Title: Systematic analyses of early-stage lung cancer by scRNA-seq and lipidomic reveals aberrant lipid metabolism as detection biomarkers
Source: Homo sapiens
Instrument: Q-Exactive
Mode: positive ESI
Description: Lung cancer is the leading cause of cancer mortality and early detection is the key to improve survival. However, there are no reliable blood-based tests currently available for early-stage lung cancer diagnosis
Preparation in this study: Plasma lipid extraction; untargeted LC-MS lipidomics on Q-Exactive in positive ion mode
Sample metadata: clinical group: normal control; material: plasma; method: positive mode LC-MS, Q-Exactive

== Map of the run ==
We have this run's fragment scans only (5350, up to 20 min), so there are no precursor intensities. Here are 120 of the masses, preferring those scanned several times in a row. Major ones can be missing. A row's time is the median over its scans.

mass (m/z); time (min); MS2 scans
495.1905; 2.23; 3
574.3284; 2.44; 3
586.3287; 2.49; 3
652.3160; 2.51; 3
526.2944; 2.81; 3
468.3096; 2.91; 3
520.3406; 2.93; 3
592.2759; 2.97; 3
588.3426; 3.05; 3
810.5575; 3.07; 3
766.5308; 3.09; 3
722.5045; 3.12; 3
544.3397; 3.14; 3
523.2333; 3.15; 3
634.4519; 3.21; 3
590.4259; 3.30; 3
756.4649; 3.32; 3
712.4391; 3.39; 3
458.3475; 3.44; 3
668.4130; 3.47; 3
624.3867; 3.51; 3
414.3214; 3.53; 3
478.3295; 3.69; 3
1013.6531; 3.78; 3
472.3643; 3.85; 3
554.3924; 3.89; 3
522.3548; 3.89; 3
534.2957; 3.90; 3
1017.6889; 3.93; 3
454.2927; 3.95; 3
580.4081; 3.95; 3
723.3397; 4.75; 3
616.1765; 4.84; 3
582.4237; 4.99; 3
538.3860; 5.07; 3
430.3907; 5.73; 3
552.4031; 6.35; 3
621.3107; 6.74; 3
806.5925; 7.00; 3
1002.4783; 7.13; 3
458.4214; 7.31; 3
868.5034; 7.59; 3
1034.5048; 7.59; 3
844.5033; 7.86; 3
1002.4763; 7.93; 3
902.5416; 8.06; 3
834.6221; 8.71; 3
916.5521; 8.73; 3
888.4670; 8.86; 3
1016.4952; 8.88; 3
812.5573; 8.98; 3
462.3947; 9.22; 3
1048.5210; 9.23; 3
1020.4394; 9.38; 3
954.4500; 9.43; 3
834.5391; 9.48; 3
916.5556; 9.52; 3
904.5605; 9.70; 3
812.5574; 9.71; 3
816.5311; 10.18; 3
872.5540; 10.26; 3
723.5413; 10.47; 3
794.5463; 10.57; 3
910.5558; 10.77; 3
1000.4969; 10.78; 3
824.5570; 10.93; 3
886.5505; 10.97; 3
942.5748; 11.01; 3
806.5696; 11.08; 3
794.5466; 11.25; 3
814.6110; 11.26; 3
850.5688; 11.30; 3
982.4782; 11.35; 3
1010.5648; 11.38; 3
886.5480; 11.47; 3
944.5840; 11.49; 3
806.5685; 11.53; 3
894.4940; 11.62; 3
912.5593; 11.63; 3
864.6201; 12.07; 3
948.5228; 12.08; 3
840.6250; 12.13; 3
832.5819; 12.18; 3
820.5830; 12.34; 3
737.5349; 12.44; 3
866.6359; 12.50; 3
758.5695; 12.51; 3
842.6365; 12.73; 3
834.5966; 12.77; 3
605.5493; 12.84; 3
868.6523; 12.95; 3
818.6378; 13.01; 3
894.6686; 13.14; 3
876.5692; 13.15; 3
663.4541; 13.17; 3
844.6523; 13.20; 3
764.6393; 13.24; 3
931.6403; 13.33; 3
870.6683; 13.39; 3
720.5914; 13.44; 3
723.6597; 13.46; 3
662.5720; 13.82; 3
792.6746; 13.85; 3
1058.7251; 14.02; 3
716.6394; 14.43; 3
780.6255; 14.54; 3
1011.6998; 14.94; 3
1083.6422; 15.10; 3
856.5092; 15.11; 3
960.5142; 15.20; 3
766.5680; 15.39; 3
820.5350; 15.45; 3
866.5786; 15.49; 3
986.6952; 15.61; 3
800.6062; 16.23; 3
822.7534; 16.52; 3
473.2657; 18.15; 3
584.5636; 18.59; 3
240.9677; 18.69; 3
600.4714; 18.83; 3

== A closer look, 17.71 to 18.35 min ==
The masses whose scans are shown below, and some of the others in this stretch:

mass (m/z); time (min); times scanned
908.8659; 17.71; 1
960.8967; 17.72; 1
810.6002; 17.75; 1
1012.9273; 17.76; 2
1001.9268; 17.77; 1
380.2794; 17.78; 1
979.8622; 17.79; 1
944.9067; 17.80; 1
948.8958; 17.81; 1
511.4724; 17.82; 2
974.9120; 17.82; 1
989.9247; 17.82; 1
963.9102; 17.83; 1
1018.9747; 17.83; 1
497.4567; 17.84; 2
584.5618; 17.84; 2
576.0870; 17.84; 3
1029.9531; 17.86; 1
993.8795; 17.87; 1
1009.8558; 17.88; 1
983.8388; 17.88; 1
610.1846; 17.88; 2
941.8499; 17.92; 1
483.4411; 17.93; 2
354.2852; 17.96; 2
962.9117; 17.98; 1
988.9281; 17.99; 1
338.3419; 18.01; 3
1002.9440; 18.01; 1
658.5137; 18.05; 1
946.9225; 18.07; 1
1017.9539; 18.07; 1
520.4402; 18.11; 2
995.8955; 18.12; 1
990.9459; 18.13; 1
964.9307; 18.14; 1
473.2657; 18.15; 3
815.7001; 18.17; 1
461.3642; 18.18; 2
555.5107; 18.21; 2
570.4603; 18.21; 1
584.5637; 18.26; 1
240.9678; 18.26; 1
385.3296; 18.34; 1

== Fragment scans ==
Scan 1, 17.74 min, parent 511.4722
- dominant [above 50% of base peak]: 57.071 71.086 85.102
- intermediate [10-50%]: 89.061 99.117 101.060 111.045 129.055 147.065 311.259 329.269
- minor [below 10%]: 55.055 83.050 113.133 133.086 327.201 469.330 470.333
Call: Composition C32H63O4+; not identified further. Class: Fatty Acyls.
Annotated peaks: 55.055 C4H7+ | 57.071 C4H9+ | 71.086 C5H11+ | 83.050 C5H7O+ | 85.102 C6H13+ | 99.117 C7H15+ | 101.060 C5H9O2+ | 111.045 C6H7O2+ | 113.133 C8H17+ | 129.055 C6H9O3+ | 147.065 C6H11O4+ | 311.259 C19H35O3+ | 329.269 C19H37O4+

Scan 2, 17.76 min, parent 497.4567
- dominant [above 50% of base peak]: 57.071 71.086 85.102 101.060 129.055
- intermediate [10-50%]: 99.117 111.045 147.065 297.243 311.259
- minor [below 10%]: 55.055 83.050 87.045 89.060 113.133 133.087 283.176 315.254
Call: Composition C31H61O4+; not identified further. Class: Fatty Acyls.
Annotated peaks: 55.055 C4H7+ | 57.071 C4H9+ | 71.086 C5H11+ | 83.050 C5H7O+ | 85.102 C6H13+ | 87.045 C4H7O2+ | 99.117 C7H15+ | 101.060 C5H9O2+ | 111.045 C6H7O2+ | 113.133 C8H17+ | 129.055 C6H9O3+ | 147.065 C6H11O4+ | 297.243 C18H33O3+ | 311.259 C19H35O3+ | 315.254 C18H35O4+

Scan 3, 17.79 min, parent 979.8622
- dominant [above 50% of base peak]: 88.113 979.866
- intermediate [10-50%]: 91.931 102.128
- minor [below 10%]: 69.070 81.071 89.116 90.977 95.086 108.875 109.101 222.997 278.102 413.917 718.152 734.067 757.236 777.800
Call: Composition C62H116NaO6+; not identified further. Another ion of the same compound would help confirm this.

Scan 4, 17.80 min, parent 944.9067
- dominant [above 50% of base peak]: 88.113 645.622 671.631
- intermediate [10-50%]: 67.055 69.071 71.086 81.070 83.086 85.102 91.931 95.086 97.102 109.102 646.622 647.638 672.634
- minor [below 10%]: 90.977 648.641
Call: Best ion formula, uncertain: C61H118NO5+. This scan alone may not settle the call.
Annotated peaks: 67.055 C5H7+ | 69.071 C5H9+ | 71.086 C5H11+ | 81.070 C6H9+ | 83.086 C6H11+ | 85.102 C6H13+ | 95.086 C7H11+ | 97.102 C7H13+ | 109.102 C8H13+ | 645.622 C43H81O3+ | 646.622 C42H80NO3+ | 647.638 C43H83O3+

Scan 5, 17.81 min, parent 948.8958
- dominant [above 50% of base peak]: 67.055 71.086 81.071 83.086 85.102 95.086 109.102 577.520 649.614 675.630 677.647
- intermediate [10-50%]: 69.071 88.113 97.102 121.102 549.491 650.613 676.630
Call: Best ion formula, uncertain: C60H118NO6+. Class: Glycerolipids.
Annotated peaks: 67.055 C5H7+ | 69.071 C5H9+ | 71.086 C5H11+ | 81.071 C6H9+ | 83.086 C6H11+ | 85.102 C6H13+ | 95.086 C7H11+ | 97.102 C7H13+ | 109.102 C8H13+ | 121.102 C9H13+ | 549.491 C35H65O4+ | 577.520 C37H69O4+ | 649.614 C42H81O4+ | 650.613 C41H80NO4+ | 675.630 C44H83O4+ | 676.630 C43H82NO4+ | 677.647 C44H85O4+

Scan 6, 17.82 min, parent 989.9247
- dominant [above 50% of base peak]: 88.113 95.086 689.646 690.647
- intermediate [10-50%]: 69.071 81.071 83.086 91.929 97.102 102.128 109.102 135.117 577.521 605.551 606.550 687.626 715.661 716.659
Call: Composition C63H122NO6+; not identified further. Class: Glycerolipids. The selected precursor is its M+1 isotope peak.

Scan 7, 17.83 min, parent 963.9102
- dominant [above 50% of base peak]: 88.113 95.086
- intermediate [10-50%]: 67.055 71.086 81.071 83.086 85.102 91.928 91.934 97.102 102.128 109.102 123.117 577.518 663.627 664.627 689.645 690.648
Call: Composition C61H120NO6+; not identified further. Class: Glycerolipids. The selected precursor is its M+1 isotope peak.

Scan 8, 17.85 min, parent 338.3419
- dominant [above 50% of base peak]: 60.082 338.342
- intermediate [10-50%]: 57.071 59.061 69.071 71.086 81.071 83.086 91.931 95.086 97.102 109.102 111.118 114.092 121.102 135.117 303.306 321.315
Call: C22H44NO+; most likely C22H43NO as [M+H]+. No structure assigned.
Annotated peaks: 57.071 C4H9+ | 60.082 C3H10N+ | 69.071 C5H9+ | 71.086 C5H11+ | 81.071 C6H9+ | 83.086 C6H11+ | 95.086 C7H11+ | 97.102 C7H13+ | 109.102 C8H13+ | 111.118 C8H15+ | 114.092 C6H12NO+ | 121.102 C9H13+ | 135.117 C10H15+ | 303.306 C22H39+ (loss of H2O + NH3) | 321.315 C22H41O+ (loss of NH3) | 338.342 C22H44NO+ precursor

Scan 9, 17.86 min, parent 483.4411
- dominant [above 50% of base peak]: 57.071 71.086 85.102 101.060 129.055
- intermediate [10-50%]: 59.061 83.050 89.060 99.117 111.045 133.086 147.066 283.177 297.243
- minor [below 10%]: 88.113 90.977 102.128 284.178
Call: C30H59O4+; most likely C30H58O4 as [M+H]+. No structure assigned. Class: Fatty Acyls.
Annotated peaks: 57.071 C4H9+ | 71.086 C5H11+ | 83.050 C5H7O+ | 85.102 C6H13+ | 99.117 C7H15+ | 101.060 C5H9O2+ | 111.045 C6H7O2+ | 129.055 C6H9O3+ | 147.066 C6H11O4+ | 297.243 C18H33O3+
Possible structures for C30H58O4 [M+H]+ (probability): bis(10-methylundecyl) hexanedioate, CC(C)CCCCCCCCCOC(=O)CCCCC(=O)OCCCCCCCCCC(C)C, p=0.24 | didodecyl hexanedioate, CCCCCCCCCCCCOC(=O)CCCCC(=O)OCCCCCCCCCCCC, p=0.09 | bis(2-ethyldecyl) hexanedioate, CCCCCCCCC(CC)COC(=O)CCCCC(=O)OCC(CC)CCCCCCCC, p=0.05 | bis(2-butyloctyl) hexanedioate, CCCCCCC(CCCC)COC(=O)CCCCC(=O)OCC(CCCC)CCCCCC, p=0.04 | something else, p=0.58

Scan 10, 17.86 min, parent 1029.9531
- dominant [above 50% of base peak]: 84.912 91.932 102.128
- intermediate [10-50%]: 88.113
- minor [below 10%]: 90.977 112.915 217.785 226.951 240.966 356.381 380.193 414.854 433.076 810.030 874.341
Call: Composition C65H125N2O6+; not identified further. Another ion of the same compound would help confirm this. Much of the strong signal is not assigned to this ion.

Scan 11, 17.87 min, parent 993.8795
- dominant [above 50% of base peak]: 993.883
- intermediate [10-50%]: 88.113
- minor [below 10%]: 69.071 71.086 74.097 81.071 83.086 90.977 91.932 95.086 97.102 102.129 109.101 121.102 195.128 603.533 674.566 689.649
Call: Composition C63H118NaO6+; not identified further. Another ion of the same compound would help confirm this.

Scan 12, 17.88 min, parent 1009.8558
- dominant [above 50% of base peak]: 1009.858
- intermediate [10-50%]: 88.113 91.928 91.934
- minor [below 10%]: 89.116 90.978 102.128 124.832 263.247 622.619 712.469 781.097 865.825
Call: Composition C63H118KO6+; not identified further. Another ion of the same compound would help confirm this.

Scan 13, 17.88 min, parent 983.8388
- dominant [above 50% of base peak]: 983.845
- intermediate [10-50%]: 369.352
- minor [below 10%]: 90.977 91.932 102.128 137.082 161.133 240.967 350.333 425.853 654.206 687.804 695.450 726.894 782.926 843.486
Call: Best ion formula, uncertain: C61H116KO6+. Another ion of the same compound would help confirm this.

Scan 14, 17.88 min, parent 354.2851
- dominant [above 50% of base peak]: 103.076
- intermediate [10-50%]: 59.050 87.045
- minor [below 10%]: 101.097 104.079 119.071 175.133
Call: C17H40NO6+; most likely C17H36O6 as [M+NH4]+. No structure assigned. Class: Organooxygen compounds.
Annotated peaks: 59.050 C3H7O+ | 87.045 C4H7O2+ | 103.076 C5H11O2+ | 175.133 C9H19O3+
Possible structures for C17H36O6 [M+NH4]+ (probability): CCCCOCCOCCOCOCCOCCOCCCC, p=0.42 | something else, p=0.58

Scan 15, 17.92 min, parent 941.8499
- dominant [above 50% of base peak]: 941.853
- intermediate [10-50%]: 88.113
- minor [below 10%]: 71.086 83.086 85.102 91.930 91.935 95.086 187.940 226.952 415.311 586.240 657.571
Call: Best ion formula, uncertain: C56H113N2O8+. This scan alone may not settle the call.
Annotated peaks: 71.086 C5H11+ | 83.086 C6H11+ | 85.102 C6H13+ | 88.113 C5H14N+ | 95.086 C7H11+ | 657.571 C39H77O7+ | 941.853 C56H113N2O8+ precursor

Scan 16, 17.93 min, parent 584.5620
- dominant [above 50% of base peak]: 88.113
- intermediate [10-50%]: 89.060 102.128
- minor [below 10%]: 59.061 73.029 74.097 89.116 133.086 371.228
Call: Low-mass fragments fit 102.128 C6H16N+, 89.060 C4H9O2+, 88.113 C5H14N+, 73.029 C3H5O2+. Formula candidates: C36H74NO4+, score 0.61.

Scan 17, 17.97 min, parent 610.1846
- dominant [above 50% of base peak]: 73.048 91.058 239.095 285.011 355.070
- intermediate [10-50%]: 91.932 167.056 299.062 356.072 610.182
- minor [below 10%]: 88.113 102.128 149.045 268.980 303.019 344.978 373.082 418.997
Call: Likely siloxane background ion.

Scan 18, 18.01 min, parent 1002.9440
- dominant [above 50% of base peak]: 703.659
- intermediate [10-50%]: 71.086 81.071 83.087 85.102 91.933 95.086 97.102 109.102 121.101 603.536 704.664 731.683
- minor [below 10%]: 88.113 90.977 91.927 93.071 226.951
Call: Composition C64H124NO6+; not identified further. Class: Glycerolipids.
Annotated peaks: 71.086 C5H11+ | 81.071 C6H9+ | 83.087 C6H11+ | 85.102 C6H13+ | 93.071 C7H9+ | 95.086 C7H11+ | 97.102 C7H13+ | 109.102 C8H13+ | 121.101 C9H13+ | 603.536 C39H71O4+ | 703.659 C46H87O4+

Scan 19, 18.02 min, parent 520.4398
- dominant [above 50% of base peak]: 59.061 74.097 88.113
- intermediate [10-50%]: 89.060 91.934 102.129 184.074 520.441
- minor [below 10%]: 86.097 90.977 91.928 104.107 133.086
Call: Low-mass fragments fit 102.129 C6H16N+, 89.060 C4H9O2+, 88.113 C5H14N+, 86.097 C5H12N+, 74.097 C4H12N+, 59.061 C2H7N2+.

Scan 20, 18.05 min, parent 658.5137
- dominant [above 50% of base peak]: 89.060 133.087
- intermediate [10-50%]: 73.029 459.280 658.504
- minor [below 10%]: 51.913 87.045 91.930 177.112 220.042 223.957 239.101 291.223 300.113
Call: C33H72NO11+; most likely C33H68O11 as [M+NH4]+. No structure assigned. Class: Organooxygen compounds.
Annotated peaks: 73.029 C3H5O2+ | 87.045 C4H7O2+ | 89.060 C4H9O2+ | 133.087 C6H13O3+ | 177.112 C8H17O4+ | 459.280 C20H43O11+
Possible structures for C33H68O11 [M+NH4]+ (probability): C13-Alcohol-10-ethoxylate, CCCCCCCCCCCCCOCCOCCOCCOCCOCCOCCOCCOCCOCCOCCO, p=0.14 | CCCCCCCCCCCC(C)OCCOCCOCCOCCOCCOCCOCCOCCOCCOCCO, p=0.14 | CC(C)CCCCCCCCCCOCCOCCOCCOCCOCCOCCOCCOCCOCCOCCO, p=0.05 | something else, p=0.67

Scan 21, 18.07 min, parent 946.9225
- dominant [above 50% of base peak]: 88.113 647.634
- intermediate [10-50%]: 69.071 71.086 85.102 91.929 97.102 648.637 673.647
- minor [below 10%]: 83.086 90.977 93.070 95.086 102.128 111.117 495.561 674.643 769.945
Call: Best ion formula, uncertain: C61H120NO5+. Another ion of the same compound would help confirm this.
Annotated peaks: 69.071 C5H9+ | 71.086 C5H11+ | 83.086 C6H11+ | 85.102 C6H13+ | 88.113 C5H14N+ | 95.086 C7H11+ | 97.102 C7H13+ | 102.128 C6H16N+ | 647.634 C43H83O3+ | 674.643 C44H84NO3+

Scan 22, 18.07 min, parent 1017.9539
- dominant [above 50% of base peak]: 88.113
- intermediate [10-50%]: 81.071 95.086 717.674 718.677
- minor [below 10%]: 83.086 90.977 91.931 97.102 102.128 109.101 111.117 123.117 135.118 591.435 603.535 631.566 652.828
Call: Composition C65H126NO6+; not identified further. Class: Glycerolipids. The selected precursor is its M+1 isotope peak.

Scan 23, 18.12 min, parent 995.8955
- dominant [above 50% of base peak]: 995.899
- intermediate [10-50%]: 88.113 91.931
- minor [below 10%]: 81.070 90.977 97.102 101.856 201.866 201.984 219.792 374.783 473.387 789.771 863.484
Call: Composition C63H120NaO6+; not identified further. Another ion of the same compound would help confirm this.

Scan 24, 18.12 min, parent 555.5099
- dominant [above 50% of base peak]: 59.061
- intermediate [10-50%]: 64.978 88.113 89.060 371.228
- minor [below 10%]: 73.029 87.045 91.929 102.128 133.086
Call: Best ion formula, uncertain: C33H67N2O4+. Another ion of the same compound would help confirm this.
Annotated peaks: 59.061 C2H7N2+ | 88.113 C5H14N+ | 102.128 C6H16N+

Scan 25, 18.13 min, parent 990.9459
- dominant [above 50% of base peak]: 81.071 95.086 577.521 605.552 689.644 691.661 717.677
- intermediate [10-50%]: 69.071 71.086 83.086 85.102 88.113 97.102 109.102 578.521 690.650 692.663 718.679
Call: Composition C63H124NO6+; not identified further. Class: Glycerolipids.
Annotated peaks: 69.071 C5H9+ | 71.086 C5H11+ | 81.071 C6H9+ | 83.086 C6H11+ | 85.102 C6H13+ | 95.086 C7H11+ | 97.102 C7H13+ | 109.102 C8H13+ | 577.521 C37H69O4+ | 578.521 C36H68NO4+ | 605.552 C39H73O4+ | 689.644 C45H85O4+ | 691.661 C45H87O4+ | 717.677 C47H89O4+

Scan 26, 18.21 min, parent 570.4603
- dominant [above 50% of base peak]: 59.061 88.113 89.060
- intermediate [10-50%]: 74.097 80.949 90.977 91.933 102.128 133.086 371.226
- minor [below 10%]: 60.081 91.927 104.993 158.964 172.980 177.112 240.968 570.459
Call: Low-mass fragments fit 102.128 C6H16N+, 89.060 C4H9O2+, 88.113 C5H14N+, 74.097 C4H12N+, 59.061 C2H7N2+.

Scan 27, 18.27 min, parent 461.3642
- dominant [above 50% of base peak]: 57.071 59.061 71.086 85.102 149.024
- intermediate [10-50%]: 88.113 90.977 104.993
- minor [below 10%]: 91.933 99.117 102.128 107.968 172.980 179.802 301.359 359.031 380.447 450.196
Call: Tentatively 2-O-(8-methylnonyl) 1-O-undecyl benzene-1,2-dicarboxylate, CCCCCCCCCCCOC(=O)c1ccccc1C(=O)OCCCCCCCC(C)C or a related isomer (C29H48O4, [M+H]+). This scan alone may not settle the call.
Annotated peaks: 57.071 C4H9+ | 71.086 C5H11+ | 85.102 C6H13+ | 99.117 C7H15+ | 149.024 C8H5O3+

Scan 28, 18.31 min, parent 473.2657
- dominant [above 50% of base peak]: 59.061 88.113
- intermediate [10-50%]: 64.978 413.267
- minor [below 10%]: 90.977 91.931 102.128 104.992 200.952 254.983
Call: Low-mass fragments fit 102.128 C6H16N+, 88.113 C5H14N+, 59.061 C2H7N2+.

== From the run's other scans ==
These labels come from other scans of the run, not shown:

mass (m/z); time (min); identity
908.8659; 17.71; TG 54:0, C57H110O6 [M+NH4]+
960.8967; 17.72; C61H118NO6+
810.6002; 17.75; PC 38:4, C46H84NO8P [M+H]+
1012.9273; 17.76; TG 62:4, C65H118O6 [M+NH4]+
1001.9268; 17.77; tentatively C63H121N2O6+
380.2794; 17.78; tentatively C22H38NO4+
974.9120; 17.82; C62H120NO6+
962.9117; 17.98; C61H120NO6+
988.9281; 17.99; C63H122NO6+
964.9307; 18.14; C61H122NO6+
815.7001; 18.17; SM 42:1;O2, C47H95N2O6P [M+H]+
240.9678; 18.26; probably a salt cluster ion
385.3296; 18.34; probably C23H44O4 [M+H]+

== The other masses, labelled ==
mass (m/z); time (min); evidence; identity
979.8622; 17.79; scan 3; probably C62H116NaO6+
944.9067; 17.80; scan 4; tentatively C61H118NO5+
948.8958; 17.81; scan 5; tentatively C60H118NO6+
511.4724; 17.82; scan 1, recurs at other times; C32H63O4+ (perhaps background, or a peak's tail)
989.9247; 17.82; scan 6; perhaps an isotope peak of C63H122NO6+
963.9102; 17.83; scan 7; perhaps an isotope peak of C61H120NO6+
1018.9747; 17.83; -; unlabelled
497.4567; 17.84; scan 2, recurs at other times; C31H61O4+ (perhaps background, or a peak's tail)
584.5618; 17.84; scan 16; unlabelled
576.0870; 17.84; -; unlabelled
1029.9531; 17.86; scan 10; probably C65H125N2O6+ (the spectrum may be mixed)
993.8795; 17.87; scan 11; probably C63H118NaO6+
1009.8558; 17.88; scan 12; probably C63H118KO6+
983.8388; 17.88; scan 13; tentatively C61H116KO6+
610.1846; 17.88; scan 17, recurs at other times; probably a siloxane background ion (perhaps background, or a peak's tail)
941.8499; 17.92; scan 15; tentatively C56H113N2O8+
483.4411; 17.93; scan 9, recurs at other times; probably C30H58O4 [M+H]+ (perhaps background, or a peak's tail)
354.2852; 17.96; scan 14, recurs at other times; probably C17H36O6 [M+NH4]+ (perhaps background, or a peak's tail)
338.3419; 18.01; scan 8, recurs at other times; probably C22H43NO [M+H]+ (perhaps background, or a peak's tail)
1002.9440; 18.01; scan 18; C64H124NO6+
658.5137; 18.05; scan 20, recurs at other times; probably C33H68O11 [M+NH4]+ (perhaps background, or a peak's tail)
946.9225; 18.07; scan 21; tentatively C61H120NO5+
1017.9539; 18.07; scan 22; perhaps an isotope peak of C65H126NO6+
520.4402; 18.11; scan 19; unlabelled
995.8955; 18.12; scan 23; probably C63H120NaO6+
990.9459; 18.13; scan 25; C63H124NO6+
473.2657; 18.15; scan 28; unlabelled
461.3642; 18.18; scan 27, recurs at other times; tentatively 2-O-(8-methylnonyl) 1-O-undecyl benzene-1,2-dicarboxylate or an isomer, C29H48O4 [M+H]+, usually a lab contaminant (perhaps background, or a peak's tail)
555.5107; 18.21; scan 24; tentatively C33H67N2O4+
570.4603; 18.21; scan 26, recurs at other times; unlabelled (perhaps background, or a peak's tail)
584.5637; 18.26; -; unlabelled